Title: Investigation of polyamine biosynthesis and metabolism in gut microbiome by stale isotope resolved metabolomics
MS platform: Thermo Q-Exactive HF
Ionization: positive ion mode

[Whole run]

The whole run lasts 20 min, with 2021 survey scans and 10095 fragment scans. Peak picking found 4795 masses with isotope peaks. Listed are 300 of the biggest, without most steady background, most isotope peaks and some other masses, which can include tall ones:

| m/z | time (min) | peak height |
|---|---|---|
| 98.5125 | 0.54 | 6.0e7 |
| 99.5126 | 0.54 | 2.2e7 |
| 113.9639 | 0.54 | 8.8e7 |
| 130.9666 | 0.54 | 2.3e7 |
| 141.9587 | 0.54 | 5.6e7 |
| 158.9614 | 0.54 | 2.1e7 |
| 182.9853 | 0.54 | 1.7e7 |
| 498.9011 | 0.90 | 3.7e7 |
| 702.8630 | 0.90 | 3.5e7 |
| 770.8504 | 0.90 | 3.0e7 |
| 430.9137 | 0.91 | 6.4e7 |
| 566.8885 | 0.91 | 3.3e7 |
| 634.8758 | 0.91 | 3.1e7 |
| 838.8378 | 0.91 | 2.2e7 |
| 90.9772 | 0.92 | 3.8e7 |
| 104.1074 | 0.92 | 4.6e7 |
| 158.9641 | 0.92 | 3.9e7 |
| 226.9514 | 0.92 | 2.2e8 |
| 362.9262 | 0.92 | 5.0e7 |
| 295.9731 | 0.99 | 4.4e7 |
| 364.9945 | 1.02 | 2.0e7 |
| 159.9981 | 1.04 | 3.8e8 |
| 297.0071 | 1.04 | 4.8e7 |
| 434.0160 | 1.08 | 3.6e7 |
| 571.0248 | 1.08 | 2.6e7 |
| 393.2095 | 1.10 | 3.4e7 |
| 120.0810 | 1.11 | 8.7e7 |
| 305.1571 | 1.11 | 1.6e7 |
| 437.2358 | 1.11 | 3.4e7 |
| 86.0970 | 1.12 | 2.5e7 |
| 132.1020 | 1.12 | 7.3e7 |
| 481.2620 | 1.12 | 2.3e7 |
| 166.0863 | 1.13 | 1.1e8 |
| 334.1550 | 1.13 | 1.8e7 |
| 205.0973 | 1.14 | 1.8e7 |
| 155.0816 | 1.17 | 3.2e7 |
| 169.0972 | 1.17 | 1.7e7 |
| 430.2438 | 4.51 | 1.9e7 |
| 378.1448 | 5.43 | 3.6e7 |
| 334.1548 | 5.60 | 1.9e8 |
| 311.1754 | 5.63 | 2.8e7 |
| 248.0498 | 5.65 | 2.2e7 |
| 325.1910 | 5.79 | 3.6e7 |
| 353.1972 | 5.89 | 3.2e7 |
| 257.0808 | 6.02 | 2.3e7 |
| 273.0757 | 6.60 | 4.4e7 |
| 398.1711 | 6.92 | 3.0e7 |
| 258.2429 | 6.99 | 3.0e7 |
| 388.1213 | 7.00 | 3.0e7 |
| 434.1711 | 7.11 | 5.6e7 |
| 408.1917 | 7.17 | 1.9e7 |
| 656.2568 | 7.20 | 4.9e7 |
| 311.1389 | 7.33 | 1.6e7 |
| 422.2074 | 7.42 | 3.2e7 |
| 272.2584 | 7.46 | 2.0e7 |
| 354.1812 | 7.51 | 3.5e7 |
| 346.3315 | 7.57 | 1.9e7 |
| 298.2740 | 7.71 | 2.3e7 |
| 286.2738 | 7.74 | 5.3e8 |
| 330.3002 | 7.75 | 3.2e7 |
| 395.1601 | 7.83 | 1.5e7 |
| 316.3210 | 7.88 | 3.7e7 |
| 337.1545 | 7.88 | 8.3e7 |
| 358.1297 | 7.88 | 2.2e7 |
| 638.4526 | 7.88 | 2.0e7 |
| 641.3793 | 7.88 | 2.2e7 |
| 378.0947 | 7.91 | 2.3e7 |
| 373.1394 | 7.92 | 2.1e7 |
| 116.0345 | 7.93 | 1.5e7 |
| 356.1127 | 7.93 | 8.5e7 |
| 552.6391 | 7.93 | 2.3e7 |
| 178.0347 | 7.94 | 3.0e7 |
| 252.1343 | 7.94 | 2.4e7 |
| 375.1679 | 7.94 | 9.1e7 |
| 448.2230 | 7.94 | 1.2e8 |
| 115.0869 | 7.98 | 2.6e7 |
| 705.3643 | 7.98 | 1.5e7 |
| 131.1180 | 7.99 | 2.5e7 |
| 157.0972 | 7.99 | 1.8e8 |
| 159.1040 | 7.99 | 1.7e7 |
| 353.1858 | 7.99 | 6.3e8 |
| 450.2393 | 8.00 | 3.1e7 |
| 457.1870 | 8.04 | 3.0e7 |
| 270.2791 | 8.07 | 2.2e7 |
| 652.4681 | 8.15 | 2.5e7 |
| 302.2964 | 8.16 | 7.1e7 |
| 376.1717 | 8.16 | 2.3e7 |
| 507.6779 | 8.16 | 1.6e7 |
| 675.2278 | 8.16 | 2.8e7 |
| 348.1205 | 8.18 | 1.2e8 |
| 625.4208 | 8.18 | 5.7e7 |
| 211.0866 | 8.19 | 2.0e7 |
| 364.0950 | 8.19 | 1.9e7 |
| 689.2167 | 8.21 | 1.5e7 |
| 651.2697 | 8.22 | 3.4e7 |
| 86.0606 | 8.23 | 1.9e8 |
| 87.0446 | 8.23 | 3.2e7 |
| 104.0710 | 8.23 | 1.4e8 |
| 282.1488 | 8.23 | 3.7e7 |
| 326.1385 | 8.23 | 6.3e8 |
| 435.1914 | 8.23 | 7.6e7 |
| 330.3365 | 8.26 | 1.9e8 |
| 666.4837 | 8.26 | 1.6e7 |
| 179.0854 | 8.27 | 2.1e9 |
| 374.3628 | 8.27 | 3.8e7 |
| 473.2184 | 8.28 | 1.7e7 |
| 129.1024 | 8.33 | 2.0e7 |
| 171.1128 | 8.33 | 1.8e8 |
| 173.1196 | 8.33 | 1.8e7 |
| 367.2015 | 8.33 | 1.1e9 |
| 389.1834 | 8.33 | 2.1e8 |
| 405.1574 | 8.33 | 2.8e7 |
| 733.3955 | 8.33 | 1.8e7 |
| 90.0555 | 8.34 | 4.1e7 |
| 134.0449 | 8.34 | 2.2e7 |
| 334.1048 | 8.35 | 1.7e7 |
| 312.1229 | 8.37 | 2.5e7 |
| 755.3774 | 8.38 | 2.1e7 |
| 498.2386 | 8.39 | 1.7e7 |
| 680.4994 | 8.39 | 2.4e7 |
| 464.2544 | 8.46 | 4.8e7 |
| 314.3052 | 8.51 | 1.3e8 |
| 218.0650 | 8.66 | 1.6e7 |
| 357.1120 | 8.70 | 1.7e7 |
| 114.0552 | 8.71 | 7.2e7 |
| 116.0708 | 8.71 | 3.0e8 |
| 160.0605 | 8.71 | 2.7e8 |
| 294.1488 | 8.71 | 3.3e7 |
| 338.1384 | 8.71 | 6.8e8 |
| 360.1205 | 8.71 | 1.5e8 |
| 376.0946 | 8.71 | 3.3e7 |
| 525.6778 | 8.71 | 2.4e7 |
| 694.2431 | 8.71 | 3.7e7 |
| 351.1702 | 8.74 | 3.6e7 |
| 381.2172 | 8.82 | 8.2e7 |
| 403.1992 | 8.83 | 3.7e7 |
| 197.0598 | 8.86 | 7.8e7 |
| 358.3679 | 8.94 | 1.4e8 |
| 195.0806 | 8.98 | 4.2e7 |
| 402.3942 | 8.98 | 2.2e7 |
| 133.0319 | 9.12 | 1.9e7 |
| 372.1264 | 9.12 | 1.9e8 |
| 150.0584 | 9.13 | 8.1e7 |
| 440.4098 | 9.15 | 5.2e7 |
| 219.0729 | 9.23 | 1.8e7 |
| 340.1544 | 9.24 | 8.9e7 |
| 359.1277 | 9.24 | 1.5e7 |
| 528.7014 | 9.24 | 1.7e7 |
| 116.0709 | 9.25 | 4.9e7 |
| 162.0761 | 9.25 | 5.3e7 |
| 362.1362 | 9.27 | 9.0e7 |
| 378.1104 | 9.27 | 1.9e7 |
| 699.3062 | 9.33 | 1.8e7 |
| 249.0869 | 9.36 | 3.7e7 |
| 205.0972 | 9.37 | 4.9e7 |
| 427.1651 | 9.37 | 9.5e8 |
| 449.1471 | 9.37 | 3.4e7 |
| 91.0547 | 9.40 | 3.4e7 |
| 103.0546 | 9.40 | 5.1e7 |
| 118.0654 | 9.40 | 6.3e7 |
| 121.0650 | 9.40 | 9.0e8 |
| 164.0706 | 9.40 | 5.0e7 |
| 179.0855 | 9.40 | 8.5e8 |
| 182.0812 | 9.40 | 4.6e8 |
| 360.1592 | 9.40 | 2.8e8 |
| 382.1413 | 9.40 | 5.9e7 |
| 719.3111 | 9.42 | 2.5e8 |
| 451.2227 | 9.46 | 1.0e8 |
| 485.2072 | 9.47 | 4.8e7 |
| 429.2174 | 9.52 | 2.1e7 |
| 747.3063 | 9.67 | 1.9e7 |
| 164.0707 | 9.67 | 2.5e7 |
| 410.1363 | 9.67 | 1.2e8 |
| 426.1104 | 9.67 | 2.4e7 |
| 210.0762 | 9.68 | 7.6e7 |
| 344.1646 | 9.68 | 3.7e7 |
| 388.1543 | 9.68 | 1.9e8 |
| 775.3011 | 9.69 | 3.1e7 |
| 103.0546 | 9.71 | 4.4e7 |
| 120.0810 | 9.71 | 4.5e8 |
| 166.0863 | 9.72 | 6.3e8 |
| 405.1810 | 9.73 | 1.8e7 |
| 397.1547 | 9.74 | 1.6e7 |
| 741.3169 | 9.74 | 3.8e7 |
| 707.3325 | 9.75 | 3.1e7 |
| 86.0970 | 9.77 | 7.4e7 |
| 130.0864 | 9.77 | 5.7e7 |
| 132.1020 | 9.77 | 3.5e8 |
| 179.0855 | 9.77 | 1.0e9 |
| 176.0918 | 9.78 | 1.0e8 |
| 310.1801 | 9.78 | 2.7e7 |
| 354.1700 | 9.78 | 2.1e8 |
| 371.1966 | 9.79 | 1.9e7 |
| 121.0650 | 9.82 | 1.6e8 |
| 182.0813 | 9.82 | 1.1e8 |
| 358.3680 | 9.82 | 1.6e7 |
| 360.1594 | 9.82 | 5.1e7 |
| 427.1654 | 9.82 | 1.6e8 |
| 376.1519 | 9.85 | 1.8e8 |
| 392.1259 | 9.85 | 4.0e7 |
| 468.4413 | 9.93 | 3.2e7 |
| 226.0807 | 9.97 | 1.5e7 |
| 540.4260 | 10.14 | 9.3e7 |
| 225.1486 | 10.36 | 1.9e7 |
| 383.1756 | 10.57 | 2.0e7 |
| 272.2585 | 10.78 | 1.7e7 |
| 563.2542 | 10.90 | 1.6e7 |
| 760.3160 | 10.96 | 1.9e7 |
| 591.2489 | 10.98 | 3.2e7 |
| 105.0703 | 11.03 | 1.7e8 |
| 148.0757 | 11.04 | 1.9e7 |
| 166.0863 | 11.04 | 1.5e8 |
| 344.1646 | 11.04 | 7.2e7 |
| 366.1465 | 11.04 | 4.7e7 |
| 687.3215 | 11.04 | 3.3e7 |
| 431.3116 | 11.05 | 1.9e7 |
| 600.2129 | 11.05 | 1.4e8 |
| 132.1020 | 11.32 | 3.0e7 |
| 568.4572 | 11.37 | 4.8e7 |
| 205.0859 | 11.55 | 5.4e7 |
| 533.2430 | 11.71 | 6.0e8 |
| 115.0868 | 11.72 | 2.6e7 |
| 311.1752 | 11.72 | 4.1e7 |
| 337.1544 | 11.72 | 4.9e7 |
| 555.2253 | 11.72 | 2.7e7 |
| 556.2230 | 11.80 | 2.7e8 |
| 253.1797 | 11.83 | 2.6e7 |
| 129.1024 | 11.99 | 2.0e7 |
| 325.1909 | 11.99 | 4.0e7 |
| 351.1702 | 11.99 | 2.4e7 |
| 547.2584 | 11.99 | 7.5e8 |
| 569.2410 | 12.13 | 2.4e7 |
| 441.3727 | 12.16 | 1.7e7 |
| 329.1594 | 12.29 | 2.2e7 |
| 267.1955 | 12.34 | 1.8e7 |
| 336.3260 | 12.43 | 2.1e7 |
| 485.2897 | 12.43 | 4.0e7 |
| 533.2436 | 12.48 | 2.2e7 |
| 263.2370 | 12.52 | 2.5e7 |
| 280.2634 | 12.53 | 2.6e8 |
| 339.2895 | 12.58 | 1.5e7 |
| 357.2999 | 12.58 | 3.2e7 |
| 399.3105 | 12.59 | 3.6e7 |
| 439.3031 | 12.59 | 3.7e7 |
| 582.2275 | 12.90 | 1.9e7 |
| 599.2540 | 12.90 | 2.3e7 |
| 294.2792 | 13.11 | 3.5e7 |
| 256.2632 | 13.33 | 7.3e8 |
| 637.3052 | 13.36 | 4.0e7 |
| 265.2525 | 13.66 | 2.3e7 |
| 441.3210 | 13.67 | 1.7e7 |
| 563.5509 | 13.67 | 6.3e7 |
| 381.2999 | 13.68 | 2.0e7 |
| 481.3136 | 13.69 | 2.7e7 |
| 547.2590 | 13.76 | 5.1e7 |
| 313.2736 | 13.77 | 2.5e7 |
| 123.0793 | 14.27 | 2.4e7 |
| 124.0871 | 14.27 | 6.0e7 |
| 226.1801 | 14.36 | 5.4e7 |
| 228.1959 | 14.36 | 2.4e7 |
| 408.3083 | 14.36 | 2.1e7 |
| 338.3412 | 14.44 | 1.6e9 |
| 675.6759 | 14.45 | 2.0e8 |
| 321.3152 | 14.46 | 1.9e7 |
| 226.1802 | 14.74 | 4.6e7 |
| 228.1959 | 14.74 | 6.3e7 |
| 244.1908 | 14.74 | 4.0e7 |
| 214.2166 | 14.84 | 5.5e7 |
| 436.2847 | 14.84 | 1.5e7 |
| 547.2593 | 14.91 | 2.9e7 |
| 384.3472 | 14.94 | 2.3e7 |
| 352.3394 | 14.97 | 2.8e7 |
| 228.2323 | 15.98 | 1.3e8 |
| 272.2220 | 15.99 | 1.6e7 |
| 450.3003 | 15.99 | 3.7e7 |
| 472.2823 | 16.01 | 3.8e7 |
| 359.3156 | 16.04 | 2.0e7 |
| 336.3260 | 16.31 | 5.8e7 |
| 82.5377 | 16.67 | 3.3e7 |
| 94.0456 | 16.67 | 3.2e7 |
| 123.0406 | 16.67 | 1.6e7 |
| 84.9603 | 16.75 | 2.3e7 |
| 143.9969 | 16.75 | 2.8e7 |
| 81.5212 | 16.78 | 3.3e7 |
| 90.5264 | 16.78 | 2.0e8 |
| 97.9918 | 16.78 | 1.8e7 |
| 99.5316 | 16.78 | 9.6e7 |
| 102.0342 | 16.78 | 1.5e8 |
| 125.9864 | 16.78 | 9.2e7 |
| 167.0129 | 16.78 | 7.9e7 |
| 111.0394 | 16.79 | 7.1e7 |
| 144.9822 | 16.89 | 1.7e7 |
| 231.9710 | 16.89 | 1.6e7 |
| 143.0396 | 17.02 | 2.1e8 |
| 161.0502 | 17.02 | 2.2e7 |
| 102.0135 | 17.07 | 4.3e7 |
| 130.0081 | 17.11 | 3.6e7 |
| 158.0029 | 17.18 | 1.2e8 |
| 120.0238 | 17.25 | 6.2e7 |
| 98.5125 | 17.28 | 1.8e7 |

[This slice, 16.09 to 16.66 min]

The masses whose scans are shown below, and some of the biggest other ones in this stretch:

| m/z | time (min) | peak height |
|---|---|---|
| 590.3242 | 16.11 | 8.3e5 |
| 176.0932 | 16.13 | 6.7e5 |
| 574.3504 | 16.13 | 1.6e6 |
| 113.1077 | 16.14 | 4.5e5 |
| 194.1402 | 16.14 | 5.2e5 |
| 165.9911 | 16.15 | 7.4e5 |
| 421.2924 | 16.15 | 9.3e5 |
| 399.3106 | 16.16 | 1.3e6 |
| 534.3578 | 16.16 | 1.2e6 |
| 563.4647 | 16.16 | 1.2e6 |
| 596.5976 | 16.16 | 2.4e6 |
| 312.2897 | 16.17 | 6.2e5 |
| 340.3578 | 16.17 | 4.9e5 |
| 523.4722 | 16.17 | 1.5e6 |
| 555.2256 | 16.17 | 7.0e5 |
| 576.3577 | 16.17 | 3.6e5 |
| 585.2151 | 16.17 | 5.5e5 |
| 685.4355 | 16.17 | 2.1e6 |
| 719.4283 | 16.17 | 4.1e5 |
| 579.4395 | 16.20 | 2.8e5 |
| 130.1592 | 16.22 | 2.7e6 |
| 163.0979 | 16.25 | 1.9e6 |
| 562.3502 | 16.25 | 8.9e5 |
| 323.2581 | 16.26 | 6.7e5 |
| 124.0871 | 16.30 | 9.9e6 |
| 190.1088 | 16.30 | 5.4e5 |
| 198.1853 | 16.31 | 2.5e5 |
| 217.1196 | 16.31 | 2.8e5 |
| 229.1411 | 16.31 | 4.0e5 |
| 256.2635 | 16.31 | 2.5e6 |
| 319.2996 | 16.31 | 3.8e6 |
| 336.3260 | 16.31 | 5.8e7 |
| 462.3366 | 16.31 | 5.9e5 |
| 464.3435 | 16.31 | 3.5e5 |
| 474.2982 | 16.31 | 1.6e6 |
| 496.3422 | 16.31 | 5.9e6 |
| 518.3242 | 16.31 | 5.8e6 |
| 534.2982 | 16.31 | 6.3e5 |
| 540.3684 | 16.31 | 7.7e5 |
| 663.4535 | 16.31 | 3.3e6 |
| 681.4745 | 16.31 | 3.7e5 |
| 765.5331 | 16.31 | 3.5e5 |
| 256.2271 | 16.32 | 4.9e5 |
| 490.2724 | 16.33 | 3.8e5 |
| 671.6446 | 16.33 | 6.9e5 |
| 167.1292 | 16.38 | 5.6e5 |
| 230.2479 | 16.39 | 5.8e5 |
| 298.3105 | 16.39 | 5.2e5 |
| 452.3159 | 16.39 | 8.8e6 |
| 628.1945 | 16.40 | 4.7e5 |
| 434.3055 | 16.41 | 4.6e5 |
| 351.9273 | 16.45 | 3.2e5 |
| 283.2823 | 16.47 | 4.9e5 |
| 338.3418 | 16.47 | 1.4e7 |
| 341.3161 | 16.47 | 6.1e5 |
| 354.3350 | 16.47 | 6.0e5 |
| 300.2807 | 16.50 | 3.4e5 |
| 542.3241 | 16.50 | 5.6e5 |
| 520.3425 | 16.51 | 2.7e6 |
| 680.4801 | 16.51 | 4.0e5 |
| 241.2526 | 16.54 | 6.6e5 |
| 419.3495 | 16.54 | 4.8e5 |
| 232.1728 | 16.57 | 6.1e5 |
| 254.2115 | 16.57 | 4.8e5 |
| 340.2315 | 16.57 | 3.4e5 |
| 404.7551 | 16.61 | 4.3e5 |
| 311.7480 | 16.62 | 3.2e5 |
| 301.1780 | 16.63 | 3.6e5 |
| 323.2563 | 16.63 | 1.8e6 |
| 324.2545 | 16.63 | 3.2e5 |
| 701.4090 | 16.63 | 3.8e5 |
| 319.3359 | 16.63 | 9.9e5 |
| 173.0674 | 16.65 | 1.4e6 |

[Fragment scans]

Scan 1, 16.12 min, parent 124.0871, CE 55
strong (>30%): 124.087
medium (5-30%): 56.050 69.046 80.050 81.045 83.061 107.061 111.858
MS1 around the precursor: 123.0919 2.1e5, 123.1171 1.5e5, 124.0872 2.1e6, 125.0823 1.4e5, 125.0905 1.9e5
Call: The ion is C6H10N3+. (p = 1.00).
Annotated peaks: 56.050 C3H6N+ (C3H4N2 lost); 69.046 C3H5N2+ (C3H5N lost); 80.050 C5H6N+ (CH4N2 lost); 81.045 C4H5N2+ (C2H5N lost); 83.061 C4H7N2+ (C2H3N lost); 107.061 C6H7N2+ (NH3 lost); 124.087 C6H10N3+ (precursor)

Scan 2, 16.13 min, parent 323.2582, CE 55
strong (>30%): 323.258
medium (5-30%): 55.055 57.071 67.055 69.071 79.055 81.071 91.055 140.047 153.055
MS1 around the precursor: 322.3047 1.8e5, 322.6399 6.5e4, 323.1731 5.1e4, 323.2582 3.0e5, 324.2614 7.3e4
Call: Likely formula C20H34O3 ([M+H]+, ion C20H35O3+). (p = 0.97).
Chance of each structure for C20H34O3 [M+H]+: 7% CCCCCCCCCCCCCCc1cc(OC)cc(=O)o1 (in silico); 6% CCCCCCCCCCCCCCc1oc(=O)cc(O)c1C (in silico); 3% COc1cc(CCCCCCCCCCCC(C)C)oc(=O)c1 (in silico); 84% something else
Annotated peaks: 55.055 C4H7+; 57.071 C4H9+; 67.055 C5H7+; 69.071 C5H9+; 79.055 C6H7+; 81.071 C6H9+; 91.055 C7H7+; 140.047 C7H8O3+•; 153.055 C8H9O3+ (C12H26 lost); 323.258 C20H35O3+ (precursor)

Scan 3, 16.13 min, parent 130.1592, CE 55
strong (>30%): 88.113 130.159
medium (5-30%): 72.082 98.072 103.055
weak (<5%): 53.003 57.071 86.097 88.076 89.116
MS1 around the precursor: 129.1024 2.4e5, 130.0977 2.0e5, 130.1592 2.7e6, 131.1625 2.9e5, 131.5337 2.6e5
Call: The ion is C8H20N+. (p = 1.00). Likely class: Organonitrogen compounds.
Annotated peaks: 57.071 C4H9+ (C4H11N lost); 72.082 C4H10N+ (C4H10 lost); 88.113 C5H14N+ (C3H6 lost); 130.159 C8H20N+ (precursor)

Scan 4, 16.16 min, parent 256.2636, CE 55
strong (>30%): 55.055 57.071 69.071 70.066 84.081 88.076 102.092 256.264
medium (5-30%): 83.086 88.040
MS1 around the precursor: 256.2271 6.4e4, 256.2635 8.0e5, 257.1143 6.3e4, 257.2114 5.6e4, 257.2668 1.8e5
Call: Likely formula C16H33NO ([M+H]+, ion C16H34NO+). (p = 0.94).
Annotated peaks: 55.055 C4H7+; 57.071 C4H9+ (C12H25NO lost); 69.071 C5H9+ (C11H25NO lost); 70.066 C4H8N+ (C12H26O lost); 83.086 C6H11+ (C10H23NO lost); 84.081 C5H10N+ (C11H24O lost); 88.076 C4H10NO+ (C12H24 lost); 102.092 C5H12NO+ (C11H22 lost); 256.264 C16H34NO+ (precursor)

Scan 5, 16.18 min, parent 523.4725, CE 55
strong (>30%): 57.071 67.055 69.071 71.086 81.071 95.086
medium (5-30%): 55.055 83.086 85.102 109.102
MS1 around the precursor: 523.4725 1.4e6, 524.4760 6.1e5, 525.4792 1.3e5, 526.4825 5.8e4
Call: Likely formula C33H64O5 ([M+H-H2O]+, ion C33H63O4+). (p = 0.91). Likely class: Glycerolipids.
Annotated peaks: 55.055 C4H7+; 57.071 C4H9+; 67.055 C5H7+; 69.071 C5H9+; 71.086 C5H11+; 81.071 C6H9+; 83.086 C6H11+; 85.102 C6H13+; 95.086 C7H11+; 109.102 C8H13+

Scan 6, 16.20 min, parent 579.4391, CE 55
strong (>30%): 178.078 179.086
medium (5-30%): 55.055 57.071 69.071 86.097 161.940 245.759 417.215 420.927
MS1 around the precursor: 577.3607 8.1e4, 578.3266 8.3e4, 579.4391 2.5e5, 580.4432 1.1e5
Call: By mass alone: 86.097 C5H12N+, 69.071 C5H9+.

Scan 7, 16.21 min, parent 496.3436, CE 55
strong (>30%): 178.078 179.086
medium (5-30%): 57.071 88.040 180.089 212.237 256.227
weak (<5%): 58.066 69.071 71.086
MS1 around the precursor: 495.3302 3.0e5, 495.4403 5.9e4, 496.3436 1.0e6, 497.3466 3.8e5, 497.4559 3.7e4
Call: The ion is C31H46NO4+. (p = 0.96). Likely class: Fluorenes.
Annotated peaks: 57.071 C4H9+; 88.040 C3H6NO2+; 178.078 C14H10+•; 179.086 C14H11+; 212.237 C14H30N+

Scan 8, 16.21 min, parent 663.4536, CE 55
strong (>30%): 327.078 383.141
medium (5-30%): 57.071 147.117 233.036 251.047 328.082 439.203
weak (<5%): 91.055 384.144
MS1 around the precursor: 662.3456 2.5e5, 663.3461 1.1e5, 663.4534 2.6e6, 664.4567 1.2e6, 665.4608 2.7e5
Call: Likely formula C42H63O4P ([M+H]+, ion C42H64O4P+).

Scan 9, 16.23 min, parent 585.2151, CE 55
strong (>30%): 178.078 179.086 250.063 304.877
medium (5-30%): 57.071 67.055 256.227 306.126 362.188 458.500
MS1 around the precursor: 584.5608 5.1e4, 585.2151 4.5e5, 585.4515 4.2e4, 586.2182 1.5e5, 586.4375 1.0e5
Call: Likely formula C35H34N2O4 ([M+K]+, ion C35H34KN2O4+). Another ion of the same compound would help confirm this. (p = 0.81).
Annotated peaks: 57.071 C4H9+; 67.055 C5H7+; 178.078 C14H10+•; 179.086 C14H11+; 250.063 C14H13KNO+; 306.126 C20H18O3+•; 362.188 C24H26O3+•

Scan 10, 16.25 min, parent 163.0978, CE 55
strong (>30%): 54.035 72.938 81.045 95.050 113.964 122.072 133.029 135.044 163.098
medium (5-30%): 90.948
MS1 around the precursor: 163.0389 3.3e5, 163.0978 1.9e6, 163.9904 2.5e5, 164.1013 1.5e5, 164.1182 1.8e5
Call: The ion is C8H11N4+. (p = 0.99).
Annotated peaks: 54.035 C3H4N+ (C5H7N3 lost); 81.045 C4H5N2+ (C4H6N2 lost); 122.072 C6H8N3+ (C2H3N lost); 163.098 C8H11N4+ (precursor)

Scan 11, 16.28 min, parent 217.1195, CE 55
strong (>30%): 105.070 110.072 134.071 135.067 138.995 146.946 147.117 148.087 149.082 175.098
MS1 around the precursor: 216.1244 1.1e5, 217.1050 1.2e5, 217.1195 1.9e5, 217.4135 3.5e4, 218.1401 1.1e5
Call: The ion is C10H13N6+. Another ion of the same compound would help confirm this. (p = 0.94).
Annotated peaks: 110.072 C5H8N3+ (C5H5N3 lost); 134.071 C7H8N3+ (C3H5N3 lost); 135.067 C6H7N4+ (C4H6N2 lost); 148.087 C8H10N3+ (C2H3N3 lost); 149.082 C7H9N4+ (C3H4N2 lost); 175.098 C9H11N4+ (CH2N2 lost)

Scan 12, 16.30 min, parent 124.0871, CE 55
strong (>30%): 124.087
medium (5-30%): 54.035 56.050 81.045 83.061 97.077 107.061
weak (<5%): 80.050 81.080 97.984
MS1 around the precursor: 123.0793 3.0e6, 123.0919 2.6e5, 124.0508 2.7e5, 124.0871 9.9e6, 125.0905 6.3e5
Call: The ion is C6H10N3+. (p = 1.00).
Annotated peaks: 54.035 C3H4N+ (C3H6N2 lost); 56.050 C3H6N+ (C3H4N2 lost); 80.050 C5H6N+ (CH4N2 lost); 81.045 C4H5N2+ (C2H5N lost); 83.061 C4H7N2+ (C2H3N lost); 97.077 C5H9N2+ (HCN lost); 107.061 C6H7N2+ (NH3 lost); 124.087 C6H10N3+ (precursor)

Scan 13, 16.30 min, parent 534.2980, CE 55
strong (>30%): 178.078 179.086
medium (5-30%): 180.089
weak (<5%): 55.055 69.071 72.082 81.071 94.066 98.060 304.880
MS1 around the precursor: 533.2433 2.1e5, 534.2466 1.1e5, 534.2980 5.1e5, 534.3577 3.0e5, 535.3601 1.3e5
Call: Elutes with scan 7, and the two masses fit one molecule, C31H45NO4, as [M+H]+ there and [M+K]+ here. That would make the ion C31H45KNO4+.
Annotated peaks: 81.071 C6H9+; 178.078 C14H10+•; 179.086 C14H11+

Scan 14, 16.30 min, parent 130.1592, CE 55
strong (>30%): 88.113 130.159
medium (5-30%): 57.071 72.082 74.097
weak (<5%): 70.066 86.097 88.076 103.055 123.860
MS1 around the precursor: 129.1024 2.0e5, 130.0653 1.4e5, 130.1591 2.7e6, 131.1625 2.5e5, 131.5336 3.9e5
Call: The ion is C8H20N+. (p = 1.00). Likely class: Organonitrogen compounds.
Annotated peaks: 57.071 C4H9+ (C4H11N lost); 72.082 C4H10N+ (C4H10 lost); 74.097 C4H12N+ (C4H8 lost); 86.097 C5H12N+ (C3H8 lost); 88.113 C5H14N+ (C3H6 lost); 130.159 C8H20N+ (precursor)

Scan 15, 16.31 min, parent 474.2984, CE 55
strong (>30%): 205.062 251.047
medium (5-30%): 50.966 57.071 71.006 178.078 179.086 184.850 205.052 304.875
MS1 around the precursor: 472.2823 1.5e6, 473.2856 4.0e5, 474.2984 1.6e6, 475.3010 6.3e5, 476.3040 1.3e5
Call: Likely formula C29H41NO3 ([M+Na]+, ion C29H41NNaO3+). (p = 0.88). Likely class: Fluorenes. Another ion of the same compound would help confirm this.
Annotated peaks: 57.071 C4H9+; 178.078 C14H10+•; 179.086 C14H11+

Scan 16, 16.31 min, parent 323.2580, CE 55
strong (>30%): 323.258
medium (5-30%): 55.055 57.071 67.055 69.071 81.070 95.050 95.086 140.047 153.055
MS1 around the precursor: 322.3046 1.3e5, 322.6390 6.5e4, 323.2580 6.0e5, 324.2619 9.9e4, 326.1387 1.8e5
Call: Likely formula C20H34O3 ([M+H]+, ion C20H35O3+). (p = 0.98). Likely class: Pyrans.
Chance of each structure for C20H34O3 [M+H]+: 12% CCCCCCCCCCCCCCc1oc(=O)cc(O)c1C (in silico); 5% CCCCCCCCCCCCCCc1cc(OC)cc(=O)o1 (in silico); 4% 3,4-dioctylfuran-2,5-dione, CCCCCCCCC1=C(CCCCCCCC)C(=O)OC1=O; 3% 4-hydroxy-6-pentadecylpyran-2-one, CCCCCCCCCCCCCCCc1cc(O)cc(=O)o1; 76% something else
Annotated peaks: 55.055 C4H7+; 57.071 C4H9+; 67.055 C5H7+; 69.071 C5H9+; 81.070 C6H9+; 95.050 C6H7O+; 95.086 C7H11+; 140.047 C7H8O3+•; 153.055 C8H9O3+ (C12H26 lost); 323.258 C20H35O3+ (precursor)

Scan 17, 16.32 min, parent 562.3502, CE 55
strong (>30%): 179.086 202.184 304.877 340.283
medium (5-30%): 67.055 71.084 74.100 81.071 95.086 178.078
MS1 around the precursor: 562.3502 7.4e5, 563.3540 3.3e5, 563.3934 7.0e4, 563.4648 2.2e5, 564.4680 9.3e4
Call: By mass alone: 95.086 C7H11+, 81.071 C6H9+.

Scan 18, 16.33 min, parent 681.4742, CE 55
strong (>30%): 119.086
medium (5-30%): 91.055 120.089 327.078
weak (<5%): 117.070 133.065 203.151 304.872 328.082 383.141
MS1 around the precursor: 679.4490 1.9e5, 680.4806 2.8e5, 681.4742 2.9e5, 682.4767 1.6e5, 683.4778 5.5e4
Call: By mass alone: 119.086 C9H11+, 91.055 C7H7+.

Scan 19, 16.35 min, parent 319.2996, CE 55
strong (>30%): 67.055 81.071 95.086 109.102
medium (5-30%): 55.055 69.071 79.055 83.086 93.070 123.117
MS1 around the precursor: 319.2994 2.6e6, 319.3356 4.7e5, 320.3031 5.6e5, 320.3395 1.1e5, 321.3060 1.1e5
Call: The ion is C22H39O+. (p = 1.00). Likely class: Fatty Acyls.
Annotated peaks: 55.055 C4H7+; 67.055 C5H7+; 69.071 C5H9+; 79.055 C6H7+; 81.071 C6H9+; 83.086 C6H11+; 93.070 C7H9+; 95.086 C7H11+; 109.102 C8H13+; 123.117 C9H15+ (C13H24O lost)

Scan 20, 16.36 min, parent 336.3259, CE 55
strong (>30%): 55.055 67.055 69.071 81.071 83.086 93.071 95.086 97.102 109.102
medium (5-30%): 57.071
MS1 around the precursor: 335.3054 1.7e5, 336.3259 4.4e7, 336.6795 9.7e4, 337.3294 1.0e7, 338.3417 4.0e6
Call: Tentatively the lipid FA 22:2 amide (C22H41NO, [M+H]+). (p = 0.90).
Annotated peaks: 55.055 C4H7+; 57.071 C4H9+; 67.055 C5H7+; 69.071 C5H9+; 81.071 C6H9+; 83.086 C6H11+; 93.071 C7H9+; 95.086 C7H11+; 97.102 C7H13+; 109.102 C8H13+

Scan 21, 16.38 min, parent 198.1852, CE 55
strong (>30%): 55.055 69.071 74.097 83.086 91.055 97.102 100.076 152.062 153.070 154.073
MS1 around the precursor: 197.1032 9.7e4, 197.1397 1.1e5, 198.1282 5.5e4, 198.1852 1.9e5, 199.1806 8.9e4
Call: Likely formula C12H23NO ([M+H]+, ion C12H24NO+). (p = 0.80).
Annotated peaks: 55.055 C4H7+ (C8H17NO lost); 69.071 C5H9+ (C7H15NO lost); 74.097 C4H12N+ (C8H12O lost); 83.086 C6H11+ (C6H13NO lost); 91.055 C7H7+; 97.102 C7H13+ (C5H11NO lost); 100.076 C5H10NO+ (C7H14 lost)

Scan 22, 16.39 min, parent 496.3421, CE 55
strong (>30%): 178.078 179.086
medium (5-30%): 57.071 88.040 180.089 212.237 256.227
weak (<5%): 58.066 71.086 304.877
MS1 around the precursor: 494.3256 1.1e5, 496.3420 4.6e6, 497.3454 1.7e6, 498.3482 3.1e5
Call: Comes out with scan 13, and the two masses fit one molecule, C31H45NO4, as [M+K]+ there and [M+H]+ here. That would make the ion C31H46NO4+.
Annotated peaks: 57.071 C4H9+; 88.040 C3H6NO2+; 178.078 C14H10+•; 179.086 C14H11+; 212.237 C14H30N+

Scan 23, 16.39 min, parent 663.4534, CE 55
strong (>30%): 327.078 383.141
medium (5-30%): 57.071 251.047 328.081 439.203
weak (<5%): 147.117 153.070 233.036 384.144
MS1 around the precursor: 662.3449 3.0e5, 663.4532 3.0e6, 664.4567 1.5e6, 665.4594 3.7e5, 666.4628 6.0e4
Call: Likely formula C42H63O4P ([M+H]+, ion C42H64O4P+).

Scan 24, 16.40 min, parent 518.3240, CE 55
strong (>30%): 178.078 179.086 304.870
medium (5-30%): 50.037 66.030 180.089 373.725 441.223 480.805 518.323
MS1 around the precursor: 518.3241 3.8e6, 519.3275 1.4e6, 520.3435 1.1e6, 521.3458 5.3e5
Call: Appears at about the same time as scan 13, and the two masses fit one molecule, C31H45NO4, as [M+K]+ there and [M+Na]+ here. That would make the ion C31H45NNaO4+.

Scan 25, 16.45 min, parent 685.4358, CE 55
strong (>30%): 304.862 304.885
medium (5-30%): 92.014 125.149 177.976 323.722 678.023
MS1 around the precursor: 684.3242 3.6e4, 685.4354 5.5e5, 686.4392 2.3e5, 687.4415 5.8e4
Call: Best ion formula, uncertain: C42H63NaO4P+. Another ion of the same compound would help confirm this. Much of the strong signal is not assigned to this ion.

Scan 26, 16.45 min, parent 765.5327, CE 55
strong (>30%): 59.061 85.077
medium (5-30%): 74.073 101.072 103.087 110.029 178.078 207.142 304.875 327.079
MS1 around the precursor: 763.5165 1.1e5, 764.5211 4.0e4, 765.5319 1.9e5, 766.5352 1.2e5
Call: By mass alone: 103.087 C4H11N2O+, 101.072 C4H9N2O+, 85.077 C4H9N2+.

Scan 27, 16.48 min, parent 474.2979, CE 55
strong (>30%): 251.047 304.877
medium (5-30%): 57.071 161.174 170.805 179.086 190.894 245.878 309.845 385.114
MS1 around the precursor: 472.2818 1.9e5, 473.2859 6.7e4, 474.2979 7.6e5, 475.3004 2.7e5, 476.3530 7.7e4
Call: The ion is C29H41NNaO3+. Another ion of the same compound would help confirm this. Much of the strong signal is not assigned to this ion.

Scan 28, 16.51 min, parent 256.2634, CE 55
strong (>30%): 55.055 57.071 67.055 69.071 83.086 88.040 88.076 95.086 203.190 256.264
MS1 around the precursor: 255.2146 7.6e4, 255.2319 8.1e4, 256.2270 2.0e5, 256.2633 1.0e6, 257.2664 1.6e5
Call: The ion is C16H34NO+. (p = 0.94).
Annotated peaks: 55.055 C4H7+; 57.071 C4H9+ (C12H25NO lost); 67.055 C5H7+; 69.071 C5H9+ (C11H25NO lost); 83.086 C6H11+ (C10H23NO lost); 88.076 C4H10NO+ (C12H24 lost); 95.086 C7H11+; 256.264 C16H34NO+ (precursor)

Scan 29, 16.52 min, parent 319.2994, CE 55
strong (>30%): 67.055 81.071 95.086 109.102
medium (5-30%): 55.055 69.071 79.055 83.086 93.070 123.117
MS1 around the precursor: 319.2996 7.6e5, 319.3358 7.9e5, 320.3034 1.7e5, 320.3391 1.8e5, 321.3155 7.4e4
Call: Likely formula C22H38O ([M+H]+, ion C22H39O+). (p = 0.79) The spectrum may be mixed.
Chance of each structure for C22H38O [M+H]+: 22% docosa-13,16,19-trienal, CCC=CCC=CCC=CCCCCCCCCCCCC=O; 78% something else
Annotated peaks: 55.055 C4H7+; 67.055 C5H7+; 69.071 C5H9+; 79.055 C6H7+; 81.071 C6H9+; 83.086 C6H11+; 93.070 C7H9+; 95.086 C7H11+; 109.102 C8H13+; 123.117 C9H15+ (C13H24O lost)

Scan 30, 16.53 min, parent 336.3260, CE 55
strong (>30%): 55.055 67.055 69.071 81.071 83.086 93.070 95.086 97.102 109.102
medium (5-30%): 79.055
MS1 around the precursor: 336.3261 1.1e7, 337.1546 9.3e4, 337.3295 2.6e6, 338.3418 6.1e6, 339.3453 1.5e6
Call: Tentatively the lipid FA 22:2 amide (C22H41NO, [M+H]+). (p = 0.90).
Annotated peaks: 55.055 C4H7+; 67.055 C5H7+; 69.071 C5H9+; 79.055 C6H7+; 81.071 C6H9+; 83.086 C6H11+; 93.070 C7H9+; 95.086 C7H11+; 97.102 C7H13+; 109.102 C8H13+

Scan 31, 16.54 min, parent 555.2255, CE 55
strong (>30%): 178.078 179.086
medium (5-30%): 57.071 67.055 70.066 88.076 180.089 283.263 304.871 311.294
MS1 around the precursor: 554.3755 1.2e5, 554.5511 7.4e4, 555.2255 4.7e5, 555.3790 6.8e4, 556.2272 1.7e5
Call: Likely formula C34H32N2O4 ([M+Na]+, ion C34H32N2NaO4+). Another ion of the same compound would help confirm this. (p = 0.87).
Annotated peaks: 57.071 C4H9+; 67.055 C5H7+; 70.066 C4H8N+; 88.076 C4H10NO+; 178.078 C14H10+•; 179.086 C14H11+

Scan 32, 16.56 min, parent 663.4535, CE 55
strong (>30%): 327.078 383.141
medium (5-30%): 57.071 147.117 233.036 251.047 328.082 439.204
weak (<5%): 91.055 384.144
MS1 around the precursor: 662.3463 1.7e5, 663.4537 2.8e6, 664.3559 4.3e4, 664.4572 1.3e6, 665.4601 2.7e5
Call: Likely formula C42H63O4P ([M+H]+, ion C42H64O4P+).

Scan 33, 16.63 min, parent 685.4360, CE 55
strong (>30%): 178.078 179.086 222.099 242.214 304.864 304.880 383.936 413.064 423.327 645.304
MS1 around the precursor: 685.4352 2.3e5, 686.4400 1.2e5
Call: The ion is C42H63NaO4P+. Another ion of the same compound would help confirm this.

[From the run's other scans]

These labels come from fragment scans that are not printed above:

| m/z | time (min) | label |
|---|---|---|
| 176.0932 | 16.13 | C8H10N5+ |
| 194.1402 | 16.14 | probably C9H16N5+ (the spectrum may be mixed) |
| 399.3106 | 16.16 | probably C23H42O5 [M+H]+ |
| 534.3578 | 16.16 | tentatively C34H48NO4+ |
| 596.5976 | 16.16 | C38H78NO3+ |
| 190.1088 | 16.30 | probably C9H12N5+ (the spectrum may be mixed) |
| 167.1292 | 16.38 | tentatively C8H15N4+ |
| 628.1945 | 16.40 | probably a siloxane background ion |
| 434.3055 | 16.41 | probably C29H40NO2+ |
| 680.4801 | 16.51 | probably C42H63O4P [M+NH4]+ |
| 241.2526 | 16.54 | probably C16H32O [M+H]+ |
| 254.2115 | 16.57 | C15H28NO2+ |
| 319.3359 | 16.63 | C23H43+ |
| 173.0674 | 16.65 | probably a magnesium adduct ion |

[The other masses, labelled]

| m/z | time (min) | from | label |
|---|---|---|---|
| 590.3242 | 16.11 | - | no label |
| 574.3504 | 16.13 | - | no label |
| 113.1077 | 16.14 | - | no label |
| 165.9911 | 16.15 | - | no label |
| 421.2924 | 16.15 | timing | probably [M+Na]+ of the molecule that gives 399.3106 (C23H42O5) |
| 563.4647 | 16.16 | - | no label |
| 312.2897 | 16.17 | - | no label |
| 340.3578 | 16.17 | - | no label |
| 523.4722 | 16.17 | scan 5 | probably C33H64O5 [M+H-H2O]+ |
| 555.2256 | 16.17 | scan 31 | probably C34H32N2O4 [M+Na]+ |
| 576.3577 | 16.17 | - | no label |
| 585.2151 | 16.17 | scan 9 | probably C35H34N2O4 [M+K]+ |
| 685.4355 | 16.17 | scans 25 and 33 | tentatively C42H63NaO4P+ (the spectrum may be mixed) |
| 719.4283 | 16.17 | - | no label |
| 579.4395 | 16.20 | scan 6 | no label |
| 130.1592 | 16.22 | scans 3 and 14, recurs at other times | C8H20N+ (perhaps background, or a peak's tail) |
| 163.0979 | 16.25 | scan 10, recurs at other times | C8H11N4+ (perhaps background, or a peak's tail) |
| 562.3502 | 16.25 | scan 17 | no label |
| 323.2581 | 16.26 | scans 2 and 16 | probably C20H34O3 [M+H]+ |
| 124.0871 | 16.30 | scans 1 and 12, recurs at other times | C6H10N3+ (perhaps background, or a peak's tail) |
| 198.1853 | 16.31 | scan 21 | probably C12H23NO [M+H]+ |
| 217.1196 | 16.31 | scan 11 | probably C10H13N6+ |
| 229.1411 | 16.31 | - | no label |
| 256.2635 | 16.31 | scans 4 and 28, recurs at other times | probably C16H33NO [M+H]+ (perhaps background, or a peak's tail) |
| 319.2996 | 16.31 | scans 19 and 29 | probably C22H38O [M+H]+ (the spectrum may be mixed) |
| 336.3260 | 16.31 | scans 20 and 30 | tentatively FA 22:2 amide, C22H41NO [M+H]+, usually a lab contaminant |
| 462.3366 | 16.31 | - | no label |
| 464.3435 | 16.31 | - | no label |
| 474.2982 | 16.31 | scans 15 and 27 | probably C29H41NO3 [M+Na]+ |
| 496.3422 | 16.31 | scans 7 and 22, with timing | probably [M+H]+ of the molecule that gives 534.2982 (C31H45NO4) |
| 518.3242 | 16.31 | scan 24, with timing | probably [M+Na]+ of the molecule that gives 534.2982 (C31H45NO4) |
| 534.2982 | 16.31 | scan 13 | probably C31H45NO4 [M+K]+ |
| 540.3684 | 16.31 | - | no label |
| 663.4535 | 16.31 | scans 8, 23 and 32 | probably C42H63O4P [M+H]+ |
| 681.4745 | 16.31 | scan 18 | no label |
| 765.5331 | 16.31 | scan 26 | no label |
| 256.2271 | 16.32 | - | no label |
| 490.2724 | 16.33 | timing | probably [M+K]+ of the molecule that gives 474.2982 (C29H41NO3) |
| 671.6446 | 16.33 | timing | probably [2M+H]+ of the molecule that gives 336.3260 (tentatively FA 22:2 amide), usually a lab contaminant |
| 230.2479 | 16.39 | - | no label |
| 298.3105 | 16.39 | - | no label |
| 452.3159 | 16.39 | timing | probably [M+H]+ of the molecule that gives 474.2982 (C29H41NO3) |
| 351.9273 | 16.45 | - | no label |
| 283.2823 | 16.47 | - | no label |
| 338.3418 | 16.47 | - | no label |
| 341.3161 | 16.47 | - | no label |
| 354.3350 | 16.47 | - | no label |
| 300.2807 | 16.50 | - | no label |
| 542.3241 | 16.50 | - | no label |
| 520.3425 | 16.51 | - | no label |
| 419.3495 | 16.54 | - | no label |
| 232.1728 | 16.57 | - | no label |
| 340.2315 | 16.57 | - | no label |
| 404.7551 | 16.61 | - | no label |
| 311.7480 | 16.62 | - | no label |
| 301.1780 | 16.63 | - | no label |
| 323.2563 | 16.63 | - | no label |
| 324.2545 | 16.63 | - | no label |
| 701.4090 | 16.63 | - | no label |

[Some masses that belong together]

- At 16.16 min, 2 masses probably come from one molecule, C23H42O5: 399.3106 [M+H]+ and 421.2924 [M+Na]+.
- At 16.31 min, 2 masses probably come from one molecule, tentatively FA 22:2 amide (C22H41NO), usually a lab contaminant: 336.3260 [M+H]+ and 671.6446 [2M+H]+.
- At 16.31 min, 3 masses probably come from one molecule, C29H41NO3: 474.2982 [M+Na]+, 452.3159 [M+H]+ and 490.2724 [M+K]+.
- At 16.31 min, 3 masses probably come from one molecule, C31H45NO4: 534.2982 [M+K]+, 496.3422 [M+H]+ and 518.3242 [M+Na]+.